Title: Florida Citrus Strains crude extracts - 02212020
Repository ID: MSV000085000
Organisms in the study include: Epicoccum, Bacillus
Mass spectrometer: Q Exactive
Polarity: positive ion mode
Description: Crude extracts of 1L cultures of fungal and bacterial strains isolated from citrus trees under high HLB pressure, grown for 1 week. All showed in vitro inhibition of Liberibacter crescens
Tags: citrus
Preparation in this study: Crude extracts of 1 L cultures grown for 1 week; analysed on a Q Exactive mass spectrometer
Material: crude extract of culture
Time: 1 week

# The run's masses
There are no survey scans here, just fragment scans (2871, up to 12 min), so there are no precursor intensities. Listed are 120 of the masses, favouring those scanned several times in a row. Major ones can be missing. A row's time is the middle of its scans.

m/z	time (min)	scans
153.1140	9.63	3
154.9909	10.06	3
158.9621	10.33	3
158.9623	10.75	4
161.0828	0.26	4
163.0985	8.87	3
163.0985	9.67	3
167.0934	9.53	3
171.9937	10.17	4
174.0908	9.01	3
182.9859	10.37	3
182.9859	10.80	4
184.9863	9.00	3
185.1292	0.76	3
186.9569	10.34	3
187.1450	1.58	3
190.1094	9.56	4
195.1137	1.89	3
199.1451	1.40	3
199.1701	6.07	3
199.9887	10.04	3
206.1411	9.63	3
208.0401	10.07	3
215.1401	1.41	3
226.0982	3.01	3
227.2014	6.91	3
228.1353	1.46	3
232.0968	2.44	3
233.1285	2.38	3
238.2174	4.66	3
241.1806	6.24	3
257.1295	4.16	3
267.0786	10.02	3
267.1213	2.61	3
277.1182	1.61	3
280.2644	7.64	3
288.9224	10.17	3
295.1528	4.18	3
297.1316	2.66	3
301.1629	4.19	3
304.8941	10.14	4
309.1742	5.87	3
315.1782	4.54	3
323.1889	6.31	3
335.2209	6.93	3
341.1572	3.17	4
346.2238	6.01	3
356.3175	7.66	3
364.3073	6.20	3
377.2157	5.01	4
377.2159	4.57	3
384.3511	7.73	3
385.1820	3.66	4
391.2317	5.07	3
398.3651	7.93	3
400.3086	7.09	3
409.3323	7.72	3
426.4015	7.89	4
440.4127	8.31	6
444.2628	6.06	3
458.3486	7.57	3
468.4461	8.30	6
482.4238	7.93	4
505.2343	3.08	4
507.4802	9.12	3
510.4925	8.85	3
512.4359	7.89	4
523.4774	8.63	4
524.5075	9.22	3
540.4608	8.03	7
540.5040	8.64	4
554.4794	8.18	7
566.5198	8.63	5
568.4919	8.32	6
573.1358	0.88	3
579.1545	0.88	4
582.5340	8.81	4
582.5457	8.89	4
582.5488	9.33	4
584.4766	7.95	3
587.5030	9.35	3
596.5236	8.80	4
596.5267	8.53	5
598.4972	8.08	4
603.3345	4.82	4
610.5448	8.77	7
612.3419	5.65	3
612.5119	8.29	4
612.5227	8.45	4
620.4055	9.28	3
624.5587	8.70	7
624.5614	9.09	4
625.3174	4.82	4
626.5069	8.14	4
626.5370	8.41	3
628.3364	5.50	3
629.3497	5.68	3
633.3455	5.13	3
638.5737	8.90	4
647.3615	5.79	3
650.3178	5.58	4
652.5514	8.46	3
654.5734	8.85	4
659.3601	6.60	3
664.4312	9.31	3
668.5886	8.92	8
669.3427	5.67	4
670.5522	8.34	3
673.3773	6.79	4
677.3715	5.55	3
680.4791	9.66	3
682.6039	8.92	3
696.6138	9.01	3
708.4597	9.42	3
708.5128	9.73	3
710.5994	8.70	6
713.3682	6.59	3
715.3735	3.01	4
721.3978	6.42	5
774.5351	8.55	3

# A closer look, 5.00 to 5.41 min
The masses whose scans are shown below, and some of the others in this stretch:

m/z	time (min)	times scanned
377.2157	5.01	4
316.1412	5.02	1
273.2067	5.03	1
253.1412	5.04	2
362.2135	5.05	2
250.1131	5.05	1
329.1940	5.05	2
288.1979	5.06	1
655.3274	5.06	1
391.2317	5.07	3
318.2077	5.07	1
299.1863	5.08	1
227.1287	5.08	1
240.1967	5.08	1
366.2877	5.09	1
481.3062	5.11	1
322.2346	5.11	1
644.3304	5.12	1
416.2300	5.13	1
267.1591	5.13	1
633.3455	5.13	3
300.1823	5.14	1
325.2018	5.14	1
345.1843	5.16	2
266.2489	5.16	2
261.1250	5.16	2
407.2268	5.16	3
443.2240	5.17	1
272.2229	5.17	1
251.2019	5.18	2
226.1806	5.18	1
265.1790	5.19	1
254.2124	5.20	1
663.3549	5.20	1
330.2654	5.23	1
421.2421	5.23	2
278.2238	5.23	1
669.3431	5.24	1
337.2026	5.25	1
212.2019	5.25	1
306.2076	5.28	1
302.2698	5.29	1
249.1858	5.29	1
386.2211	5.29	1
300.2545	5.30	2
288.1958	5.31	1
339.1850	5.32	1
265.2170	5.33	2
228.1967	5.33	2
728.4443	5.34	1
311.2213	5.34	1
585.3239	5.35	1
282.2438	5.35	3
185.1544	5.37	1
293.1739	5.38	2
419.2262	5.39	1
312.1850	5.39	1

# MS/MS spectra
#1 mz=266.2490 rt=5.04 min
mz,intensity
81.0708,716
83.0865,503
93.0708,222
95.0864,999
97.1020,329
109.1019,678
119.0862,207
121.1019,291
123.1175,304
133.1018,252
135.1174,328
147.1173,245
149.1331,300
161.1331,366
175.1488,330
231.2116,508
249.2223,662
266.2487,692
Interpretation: Ion formula C17H32NO+; adduct and structure open.
Annotated peaks:
  81.0708 C6H9+
  83.0865 C6H11+
  93.0708 C7H9+
  95.0864 C7H11+
  97.1020 C7H13+
  109.1019 C8H13+
  119.0862 C9H11+
  121.1019 C9H13+
  123.1175 C9H15+
  133.1018 C10H13+
  135.1174 C10H15+
  149.1331 C11H17+
  231.2116 C17H27+ (H2O + NH3 lost)
  249.2223 C17H29O+ (NH3 lost)
  266.2487 C17H32NO+ precursor

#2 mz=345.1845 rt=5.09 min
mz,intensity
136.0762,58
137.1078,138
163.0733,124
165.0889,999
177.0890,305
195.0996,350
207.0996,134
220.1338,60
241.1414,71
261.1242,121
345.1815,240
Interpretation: Small ions: 137.1078 C8H13N2+, 136.0762 C8H10NO+. No formula scored well. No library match.

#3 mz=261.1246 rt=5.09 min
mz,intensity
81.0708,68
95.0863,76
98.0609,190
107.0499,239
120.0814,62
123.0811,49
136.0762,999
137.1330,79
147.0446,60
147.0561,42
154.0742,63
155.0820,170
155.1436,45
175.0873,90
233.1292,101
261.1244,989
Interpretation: C14H16N2O3, [M+H]+: cyclo(tyrosyl-prolyl) or an isomer (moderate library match). O=C1NC(Cc2ccc(O)cc2)C(=O)N2CCCC12. Class: Carboxylic acids and derivatives.
Annotated peaks:
  98.0609 C5H8NO+
  107.0499 C7H7O+
  136.0762 C8H10NO+
  147.0446 C9H7O2+
  155.0820 C7H11N2O2+
  233.1292 C13H17N2O2+ (CO lost)
  261.1244 C14H17N2O3+ precursor

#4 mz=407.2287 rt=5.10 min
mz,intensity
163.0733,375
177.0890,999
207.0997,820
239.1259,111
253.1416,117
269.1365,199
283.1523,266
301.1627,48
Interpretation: Ion C15H31N6O7+, likely [M+H]+ of C15H30N6O7; structure open.
Annotated peaks:
  163.0733 C6H7N6+
  177.0890 C7H9N6+
  207.0997 C8H11N6O+
  253.1416 C9H21N2O6+
  269.1365 C9H21N2O7+
  283.1523 C10H23N2O7+
  301.1627 C11H21N6O4+
Structure candidates for C15H30N6O7 [M+H]+, most likely first:
  COCOCN(COC)c1nc(N(CO)COC)nc(N(COC)COC)n1: 49%
  something else: 51%

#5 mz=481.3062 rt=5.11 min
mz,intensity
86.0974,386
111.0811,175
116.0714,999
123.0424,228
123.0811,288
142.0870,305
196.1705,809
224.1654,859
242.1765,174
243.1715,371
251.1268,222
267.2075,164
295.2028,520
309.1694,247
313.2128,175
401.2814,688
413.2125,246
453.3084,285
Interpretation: Small ions: 142.0870 C7H12NO2+, 123.0811 C8H11O+, 116.0714 C5H10NO2+, 111.0811 C7H11O+, 86.0974 C5H12N+. Possible markers: 86.0974 (leucine or isoleucine immonium). No formula scored well. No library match.

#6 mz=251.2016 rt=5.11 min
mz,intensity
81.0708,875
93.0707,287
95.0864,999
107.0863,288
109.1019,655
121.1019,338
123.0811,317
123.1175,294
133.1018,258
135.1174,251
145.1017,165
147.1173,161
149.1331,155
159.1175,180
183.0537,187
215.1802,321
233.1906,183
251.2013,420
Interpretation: Ion formula C16H27O2+; adduct and structure open.
Annotated peaks:
  81.0708 C6H9+
  93.0707 C7H9+
  95.0864 C7H11+
  107.0863 C8H11+
  109.1019 C8H13+
  121.1019 C9H13+
  123.0811 C8H11O+
  123.1175 C9H15+
  133.1018 C10H13+
  135.1174 C10H15+
  147.1173 C11H15+
  149.1331 C11H17+
  215.1802 C16H23+ (2 H2O lost)
  233.1906 C16H25O+ (H2O lost)
  251.2013 C16H27O2+ precursor

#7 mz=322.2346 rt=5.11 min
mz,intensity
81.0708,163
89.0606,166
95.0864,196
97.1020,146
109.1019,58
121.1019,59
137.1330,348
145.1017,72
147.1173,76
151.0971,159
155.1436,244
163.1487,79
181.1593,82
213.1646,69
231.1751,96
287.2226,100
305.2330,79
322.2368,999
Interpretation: Small ions: 155.1436 C10H19O+, 137.1330 C10H17+, 121.1019 C9H13+, 109.1019 C8H13+, 97.1020 C7H13+, 95.0864 C7H11+, 89.0606 C4H9O2+, 81.0708 C6H9+. Possible markers: 89.0606 (polyethylene glycol unit). No formula scored well. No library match.

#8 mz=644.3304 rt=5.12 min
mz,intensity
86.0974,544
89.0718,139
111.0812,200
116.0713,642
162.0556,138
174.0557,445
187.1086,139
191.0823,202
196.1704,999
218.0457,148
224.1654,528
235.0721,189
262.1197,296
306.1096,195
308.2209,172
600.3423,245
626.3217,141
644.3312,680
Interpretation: Losses from the precursor: H2O to 626.3217, CO2 to 600.3423. Small ions: 116.0713 C5H10NO2+, 111.0812 C7H11O+, 89.0718 C3H9N2O+, 86.0974 C5H12N+. Possible markers: 86.0974 (leucine or isoleucine immonium). Tentative formulas, best first: C32H46N5O9+, score 0.10. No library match.

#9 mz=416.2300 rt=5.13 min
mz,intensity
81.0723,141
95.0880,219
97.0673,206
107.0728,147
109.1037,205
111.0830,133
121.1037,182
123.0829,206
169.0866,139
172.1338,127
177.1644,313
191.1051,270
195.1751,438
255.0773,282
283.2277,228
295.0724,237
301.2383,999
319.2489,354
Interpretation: Small ions: 172.1338 C9H18NO2+. No formula scored well. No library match.

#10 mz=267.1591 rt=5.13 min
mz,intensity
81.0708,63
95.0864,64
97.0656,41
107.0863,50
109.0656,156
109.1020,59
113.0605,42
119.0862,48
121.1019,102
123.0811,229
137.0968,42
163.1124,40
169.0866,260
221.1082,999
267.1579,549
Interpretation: Losses from the precursor: C6H10O4 to 121.1019. Small ions: 123.0811 C8H11O+, 121.1019 C9H13+, 109.1020 C8H13+, 109.0656 C7H9O+, 107.0863 C8H11+, 95.0864 C7H11+, 81.0708 C6H9+. No formula scored well. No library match.

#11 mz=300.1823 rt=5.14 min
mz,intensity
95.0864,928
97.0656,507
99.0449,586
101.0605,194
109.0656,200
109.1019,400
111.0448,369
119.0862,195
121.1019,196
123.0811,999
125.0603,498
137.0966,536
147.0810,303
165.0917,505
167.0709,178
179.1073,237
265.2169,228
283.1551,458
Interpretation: Ion C15H26NO5+, likely [M+NH4]+ of C15H22O5; structure open.
Annotated peaks:
  95.0864 C7H11+
  97.0656 C6H9O+
  99.0449 C5H7O2+
  101.0605 C5H9O2+
  109.0656 C7H9O+
  109.1019 C8H13+
  111.0448 C6H7O2+
  119.0862 C9H11+
  121.1019 C9H13+
  123.0811 C8H11O+
  125.0603 C7H9O2+
  137.0966 C9H13O+
  147.0810 C10H11O+
  165.0917 C10H13O2+
  167.0709 C9H11O3+
  179.1073 C11H15O2+
  283.1551 C15H23O5+ (NH3 lost)

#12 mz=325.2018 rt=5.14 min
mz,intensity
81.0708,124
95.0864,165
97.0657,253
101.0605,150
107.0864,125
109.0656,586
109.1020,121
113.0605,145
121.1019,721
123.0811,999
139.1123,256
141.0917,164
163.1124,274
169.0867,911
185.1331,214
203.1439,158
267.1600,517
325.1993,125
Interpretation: Ion formula C18H29O5+; adduct and structure open.
Annotated peaks:
  81.0708 C6H9+
  95.0864 C7H11+
  97.0657 C6H9O+
  101.0605 C5H9O2+
  107.0864 C8H11+
  109.0656 C7H9O+
  109.1020 C8H13+
  113.0605 C6H9O2+
  121.1019 C9H13+
  123.0811 C8H11O+
  139.1123 C9H15O+
  141.0917 C8H13O2+
  163.1124 C11H15O+
  169.0867 C9H13O3+
  203.1439 C14H19O+
  267.1600 C15H23O4+ (C3H6O lost)
  325.1993 C18H29O5+ precursor

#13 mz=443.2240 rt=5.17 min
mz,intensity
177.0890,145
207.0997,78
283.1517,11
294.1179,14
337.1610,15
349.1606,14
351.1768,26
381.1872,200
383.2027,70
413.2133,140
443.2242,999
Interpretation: Tentatively COCOCN(COC)c1nc(N(COC)COC)nc(N(COC)COC)n1 or a related isomer (C16H32N6O7, [M+Na]+).
Annotated peaks:
  294.1179 C10H17N5NaO4+
  337.1610 C12H22N6NaO4+
  351.1768 C13H24N6NaO4+ (C3H8O3 lost)
  381.1872 C14H26N6NaO5+ (C2H6O2 lost)
  383.2027 C14H28N6NaO5+ (C2H4O2 lost)
  413.2133 C15H30N6NaO6+ (CH2O lost)
  443.2242 C16H32N6NaO7+ precursor
Structure candidates for C16H32N6O7 [M+Na]+, most likely first:
  COCOCN(COC)c1nc(N(COC)COC)nc(N(COC)COC)n1: 20%
  COCN(COC)c1nc(N(COC)COC)nc(N(COC)COCCO)n1 (in silico): 4%
  something else: 76%

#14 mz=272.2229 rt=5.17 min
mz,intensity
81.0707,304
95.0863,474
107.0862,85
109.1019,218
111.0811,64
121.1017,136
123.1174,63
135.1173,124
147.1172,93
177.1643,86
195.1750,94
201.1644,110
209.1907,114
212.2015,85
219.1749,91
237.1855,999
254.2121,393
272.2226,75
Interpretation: Ion formula C15H30NO3+; adduct and structure open.
Annotated peaks:
  81.0707 C6H9+
  95.0863 C7H11+
  107.0862 C8H11+
  109.1019 C8H13+
  111.0811 C7H11O+
  121.1017 C9H13+
  123.1174 C9H15+
  135.1173 C10H15+
  147.1172 C11H15+
  177.1643 C13H21+
  195.1750 C13H23O+ (C2H7NO2 lost)
  201.1644 C15H21+
  209.1907 C14H25O+ (CH5NO2 lost)
  212.2015 C13H26NO+ (C2H4O2 lost)
  219.1749 C15H23O+ (2 H2O + NH3 lost)
  237.1855 C15H25O2+ (H2O + NH3 lost)
  254.2121 C15H28NO2+ (H2O lost)
  272.2226 C15H30NO3+ precursor

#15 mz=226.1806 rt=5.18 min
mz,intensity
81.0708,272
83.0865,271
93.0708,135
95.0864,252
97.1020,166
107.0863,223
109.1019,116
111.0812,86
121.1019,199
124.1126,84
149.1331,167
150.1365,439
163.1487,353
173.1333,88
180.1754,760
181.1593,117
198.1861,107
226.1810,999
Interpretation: Ion formula C13H24NO2+; adduct and structure open.
Annotated peaks:
  81.0708 C6H9+
  83.0865 C6H11+
  93.0708 C7H9+
  95.0864 C7H11+
  97.1020 C7H13+
  107.0863 C8H11+
  109.1019 C8H13+
  111.0812 C7H11O+
  121.1019 C9H13+
  124.1126 C8H14N+
  149.1331 C11H17+ (C2H7NO2 lost)
  163.1487 C12H19+ (CH5NO2 lost)
  173.1333 C13H17+ (2 H2O + NH3 lost)
  180.1754 C12H22N+ (CH2O2 lost)
  181.1593 C12H21O+ (CH3NO lost)
  198.1861 C12H24NO+ (CO lost)
  226.1810 C13H24NO2+ precursor
Structure candidates, most likely first:
  13-amino-13-oxotridecanoic acid, NC(=O)CCCCCCCCCCCC(=O)O as [M+H-H2O]+ (in silico): 9%
  azacyclotetradecane-2,14-dione, O=C1CCCCCCCCCCCC(=O)N1 as [M+H]+: 3%
  12-(methylamino)-12-oxododecanoic acid, CNC(=O)CCCCCCCCCCC(=O)O as [M+H-H2O]+: 3%
  something else: 85%

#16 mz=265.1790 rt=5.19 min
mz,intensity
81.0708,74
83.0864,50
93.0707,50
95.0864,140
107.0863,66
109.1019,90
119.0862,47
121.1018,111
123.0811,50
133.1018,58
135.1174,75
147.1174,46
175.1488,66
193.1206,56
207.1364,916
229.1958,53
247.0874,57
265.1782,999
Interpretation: Ion formula C14H26NaO3+; adduct and structure open.
Annotated peaks:
  81.0708 C6H9+
  83.0864 C6H11+
  93.0707 C7H9+
  95.0864 C7H11+
  107.0863 C8H11+
  109.1019 C8H13+
  119.0862 C9H11+
  121.1018 C9H13+
  123.0811 C8H11O+
  133.1018 C10H13+
  135.1174 C10H15+
  147.1174 C11H15+
  175.1488 C13H19+
  193.1206 C10H18NaO2+ (C4H8O lost)
  207.1364 C11H20NaO2+ (C3H6O lost)
  265.1782 C14H26NaO3+ precursor

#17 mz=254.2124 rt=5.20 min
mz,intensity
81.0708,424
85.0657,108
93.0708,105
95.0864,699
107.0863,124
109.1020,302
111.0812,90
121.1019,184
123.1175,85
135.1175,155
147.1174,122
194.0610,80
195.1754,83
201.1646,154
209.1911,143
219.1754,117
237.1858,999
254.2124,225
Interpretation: Ion formula C15H28NO2+; adduct and structure open.
Annotated peaks:
  81.0708 C6H9+
  85.0657 C5H9O+
  93.0708 C7H9+
  95.0864 C7H11+
  107.0863 C8H11+
  109.1020 C8H13+
  111.0812 C7H11O+
  121.1019 C9H13+
  123.1175 C9H15+
  135.1175 C10H15+
  195.1754 C13H23O+ (C2H5NO lost)
  201.1646 C15H21+ (2 H2O + NH3 lost)
  209.1911 C14H25O+ (CH3NO lost)
  219.1754 C15H23O+ (H2O + NH3 lost)
  237.1858 C15H25O2+ (NH3 lost)
  254.2124 C15H28NO2+ precursor

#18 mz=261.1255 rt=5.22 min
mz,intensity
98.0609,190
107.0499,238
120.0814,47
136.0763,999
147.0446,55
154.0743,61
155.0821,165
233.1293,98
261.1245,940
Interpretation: C14H16N2O3, [M+H]+: cyclo(tyrosyl-prolyl) or an isomer (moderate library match). O=C1NC(Cc2ccc(O)cc2)C(=O)N2CCCC12. Compound class: Organic acids and derivatives > Carboxylic acids and derivatives.
Annotated peaks:
  98.0609 C5H8NO+
  107.0499 C7H7O+
  136.0763 C8H10NO+
  147.0446 C9H7O2+
  155.0821 C7H11N2O2+
  233.1293 C13H17N2O2+ (CO lost)
  261.1245 C14H17N2O3+ precursor

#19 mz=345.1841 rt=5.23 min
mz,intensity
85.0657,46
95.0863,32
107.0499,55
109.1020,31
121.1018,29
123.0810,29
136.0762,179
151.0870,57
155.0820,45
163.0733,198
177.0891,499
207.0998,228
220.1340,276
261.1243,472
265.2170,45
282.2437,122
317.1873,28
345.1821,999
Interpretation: Small ions: 155.0820 C7H11N2O2+, 151.0870 C8H11N2O+, 136.0762 C8H10NO+, 123.0810 C8H11O+, 121.1018 C9H13+, 109.1020 C8H13+, 107.0499 C7H7O+, 95.0863 C7H11+, 85.0657 C5H9O+. Possible markers: 136.0762 (tyrosine immonium). No formula scored well. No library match.

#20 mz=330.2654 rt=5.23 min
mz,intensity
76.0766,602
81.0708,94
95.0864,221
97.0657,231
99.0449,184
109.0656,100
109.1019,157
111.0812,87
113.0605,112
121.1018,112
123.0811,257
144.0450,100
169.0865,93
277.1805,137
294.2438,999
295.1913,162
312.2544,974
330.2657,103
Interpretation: Ion C18H36NO4+, likely [M+H]+ of C18H35NO4; structure open.
Annotated peaks:
  76.0766 C3H10NO+
  81.0708 C6H9+
  95.0864 C7H11+
  97.0657 C6H9O+
  99.0449 C5H7O2+
  109.0656 C7H9O+
  109.1019 C8H13+
  111.0812 C7H11O+
  113.0605 C6H9O2+
  121.1018 C9H13+
  123.0811 C8H11O+
  169.0865 C9H13O3+
  294.2438 C18H32NO2+ (2 H2O lost)
  312.2544 C18H34NO3+ (H2O lost)
  330.2657 C18H36NO4+ precursor

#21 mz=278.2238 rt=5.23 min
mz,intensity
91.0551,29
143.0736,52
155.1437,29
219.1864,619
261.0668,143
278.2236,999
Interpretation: Best ion formula, uncertain: C16H28N3O+.
Annotated peaks:
  91.0551 C7H7+
  155.1437 C10H19O+
  219.1864 C14H23N2+ (C2H5NO lost)
  278.2236 C16H28N3O+ precursor

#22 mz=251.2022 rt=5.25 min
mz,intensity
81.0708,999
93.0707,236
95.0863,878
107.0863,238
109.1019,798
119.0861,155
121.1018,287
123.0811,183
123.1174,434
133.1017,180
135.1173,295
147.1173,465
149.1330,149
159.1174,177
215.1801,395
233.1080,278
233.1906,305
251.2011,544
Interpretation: Ion formula C16H27O2+; adduct and structure open.
Annotated peaks:
  81.0708 C6H9+
  93.0707 C7H9+
  95.0863 C7H11+
  107.0863 C8H11+
  109.1019 C8H13+
  119.0861 C9H11+
  121.1018 C9H13+
  123.0811 C8H11O+
  123.1174 C9H15+
  133.1017 C10H13+
  135.1173 C10H15+
  147.1173 C11H15+
  149.1330 C11H17+
  215.1801 C16H23+ (2 H2O lost)
  233.1906 C16H25O+ (H2O lost)
  251.2011 C16H27O2+ precursor

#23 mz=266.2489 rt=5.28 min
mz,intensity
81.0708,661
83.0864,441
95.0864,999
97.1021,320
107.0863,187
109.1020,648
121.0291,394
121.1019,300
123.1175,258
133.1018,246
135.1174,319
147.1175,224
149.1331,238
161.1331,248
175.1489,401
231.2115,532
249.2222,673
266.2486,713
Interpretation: Ion formula C17H32NO+; adduct and structure open.
Annotated peaks:
  81.0708 C6H9+
  83.0864 C6H11+
  95.0864 C7H11+
  97.1021 C7H13+
  107.0863 C8H11+
  109.1020 C8H13+
  121.1019 C9H13+
  123.1175 C9H15+
  133.1018 C10H13+
  135.1174 C10H15+
  149.1331 C11H17+
  231.2115 C17H27+ (H2O + NH3 lost)
  249.2222 C17H29O+ (NH3 lost)
  266.2486 C17H32NO+ precursor

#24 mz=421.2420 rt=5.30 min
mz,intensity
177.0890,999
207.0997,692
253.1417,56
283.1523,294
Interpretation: Elutes with scan 13, and together they fit one molecule, C16H32N6O7, as [M+Na]+ there and [M+H]+ here. Likely COCOCN(COC)c1nc(N(COC)COC)nc(N(COC)COC)n1 (C16H32N6O7, [M+H]+). Class: Organonitrogen compounds.
Annotated peaks:
  177.0890 C7H9N6+
  207.0997 C8H11N6O+
  253.1417 C9H21N2O6+
  283.1523 C10H23N2O7+
Structure candidates for C16H32N6O7 [M+H]+, most likely first:
  COCOCN(COC)c1nc(N(COC)COC)nc(N(COC)COC)n1: 76%
  something else: 24%

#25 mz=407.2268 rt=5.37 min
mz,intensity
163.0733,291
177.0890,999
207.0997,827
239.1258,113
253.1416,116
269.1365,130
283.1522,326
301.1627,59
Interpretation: Ion C15H31N6O7+, likely [M+H]+ of C15H30N6O7; structure open.
Annotated peaks:
  163.0733 C6H7N6+
  177.0890 C7H9N6+
  207.0997 C8H11N6O+
  239.1258 C8H19N2O6+
  253.1416 C9H21N2O6+
  269.1365 C9H21N2O7+
  283.1522 C10H23N2O7+
  301.1627 C11H21N6O4+
Structure candidates for C15H30N6O7 [M+H]+, most likely first:
  COCOCN(COC)c1nc(N(CO)COC)nc(N(COC)COC)n1: 49%
  something else: 51%

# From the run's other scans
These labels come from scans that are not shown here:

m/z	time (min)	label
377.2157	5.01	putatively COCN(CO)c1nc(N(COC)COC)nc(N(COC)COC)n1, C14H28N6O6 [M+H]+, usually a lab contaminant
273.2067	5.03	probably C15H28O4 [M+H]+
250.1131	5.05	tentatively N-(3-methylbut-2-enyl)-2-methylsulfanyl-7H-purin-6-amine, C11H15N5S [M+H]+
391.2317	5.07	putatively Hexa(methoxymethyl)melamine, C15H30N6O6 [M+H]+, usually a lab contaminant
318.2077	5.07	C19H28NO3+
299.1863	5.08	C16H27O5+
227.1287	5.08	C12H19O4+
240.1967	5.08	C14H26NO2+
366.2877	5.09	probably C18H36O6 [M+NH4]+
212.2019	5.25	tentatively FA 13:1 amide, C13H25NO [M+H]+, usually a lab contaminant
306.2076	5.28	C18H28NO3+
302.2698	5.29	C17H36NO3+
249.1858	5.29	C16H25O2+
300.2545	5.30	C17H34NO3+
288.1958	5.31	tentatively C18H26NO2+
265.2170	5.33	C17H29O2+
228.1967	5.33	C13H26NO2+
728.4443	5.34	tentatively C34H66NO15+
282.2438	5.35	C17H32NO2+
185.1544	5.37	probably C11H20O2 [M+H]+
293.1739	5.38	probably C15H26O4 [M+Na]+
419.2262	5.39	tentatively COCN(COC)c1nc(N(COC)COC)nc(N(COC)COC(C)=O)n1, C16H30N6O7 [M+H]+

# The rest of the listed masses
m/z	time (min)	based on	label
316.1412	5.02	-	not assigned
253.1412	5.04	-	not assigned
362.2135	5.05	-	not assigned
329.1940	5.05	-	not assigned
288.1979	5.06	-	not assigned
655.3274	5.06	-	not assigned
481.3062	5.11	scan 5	not assigned
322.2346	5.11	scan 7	not assigned
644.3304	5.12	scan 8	not assigned
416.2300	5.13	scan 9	not assigned
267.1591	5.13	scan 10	not assigned
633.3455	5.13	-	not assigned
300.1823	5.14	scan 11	probably C15H22O5 [M+NH4]+
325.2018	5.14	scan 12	C18H29O5+
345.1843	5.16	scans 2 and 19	not assigned
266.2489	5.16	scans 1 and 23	C17H32NO+
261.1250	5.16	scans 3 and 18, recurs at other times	tentatively cyclo(tyrosyl-prolyl) or an isomer, C14H16N2O3 [M+H]+ (perhaps background, or a peak's tail)
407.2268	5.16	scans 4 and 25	probably C15H30N6O7 [M+H]+
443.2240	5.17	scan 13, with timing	probably [M+Na]+ of the molecule that gives 421.2421 (likely COCOCN(COC)c1nc(N(COC)COC)nc(N(COC)COC)n1), usually a lab contaminant
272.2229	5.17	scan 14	C15H30NO3+
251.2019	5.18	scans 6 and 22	C16H27O2+
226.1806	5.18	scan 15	C13H24NO2+
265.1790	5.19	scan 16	C14H26NaO3+
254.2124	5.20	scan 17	C15H28NO2+
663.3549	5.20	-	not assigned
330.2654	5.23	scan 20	probably C18H35NO4 [M+H]+
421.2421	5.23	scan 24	likely COCOCN(COC)c1nc(N(COC)COC)nc(N(COC)COC)n1, C16H32N6O7 [M+H]+, usually a lab contaminant
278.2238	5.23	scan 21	tentatively C16H28N3O+
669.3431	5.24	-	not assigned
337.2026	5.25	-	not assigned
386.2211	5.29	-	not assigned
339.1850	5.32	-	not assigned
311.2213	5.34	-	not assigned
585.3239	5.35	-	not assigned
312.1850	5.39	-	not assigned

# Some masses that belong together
- At 5.23 min, 2 masses probably come from one molecule, likely COCOCN(COC)c1nc(N(COC)COC)nc(N(COC)COC)n1 (C16H32N6O7), usually a lab contaminant: 421.2421 [M+H]+ and 443.2240 [M+Na]+.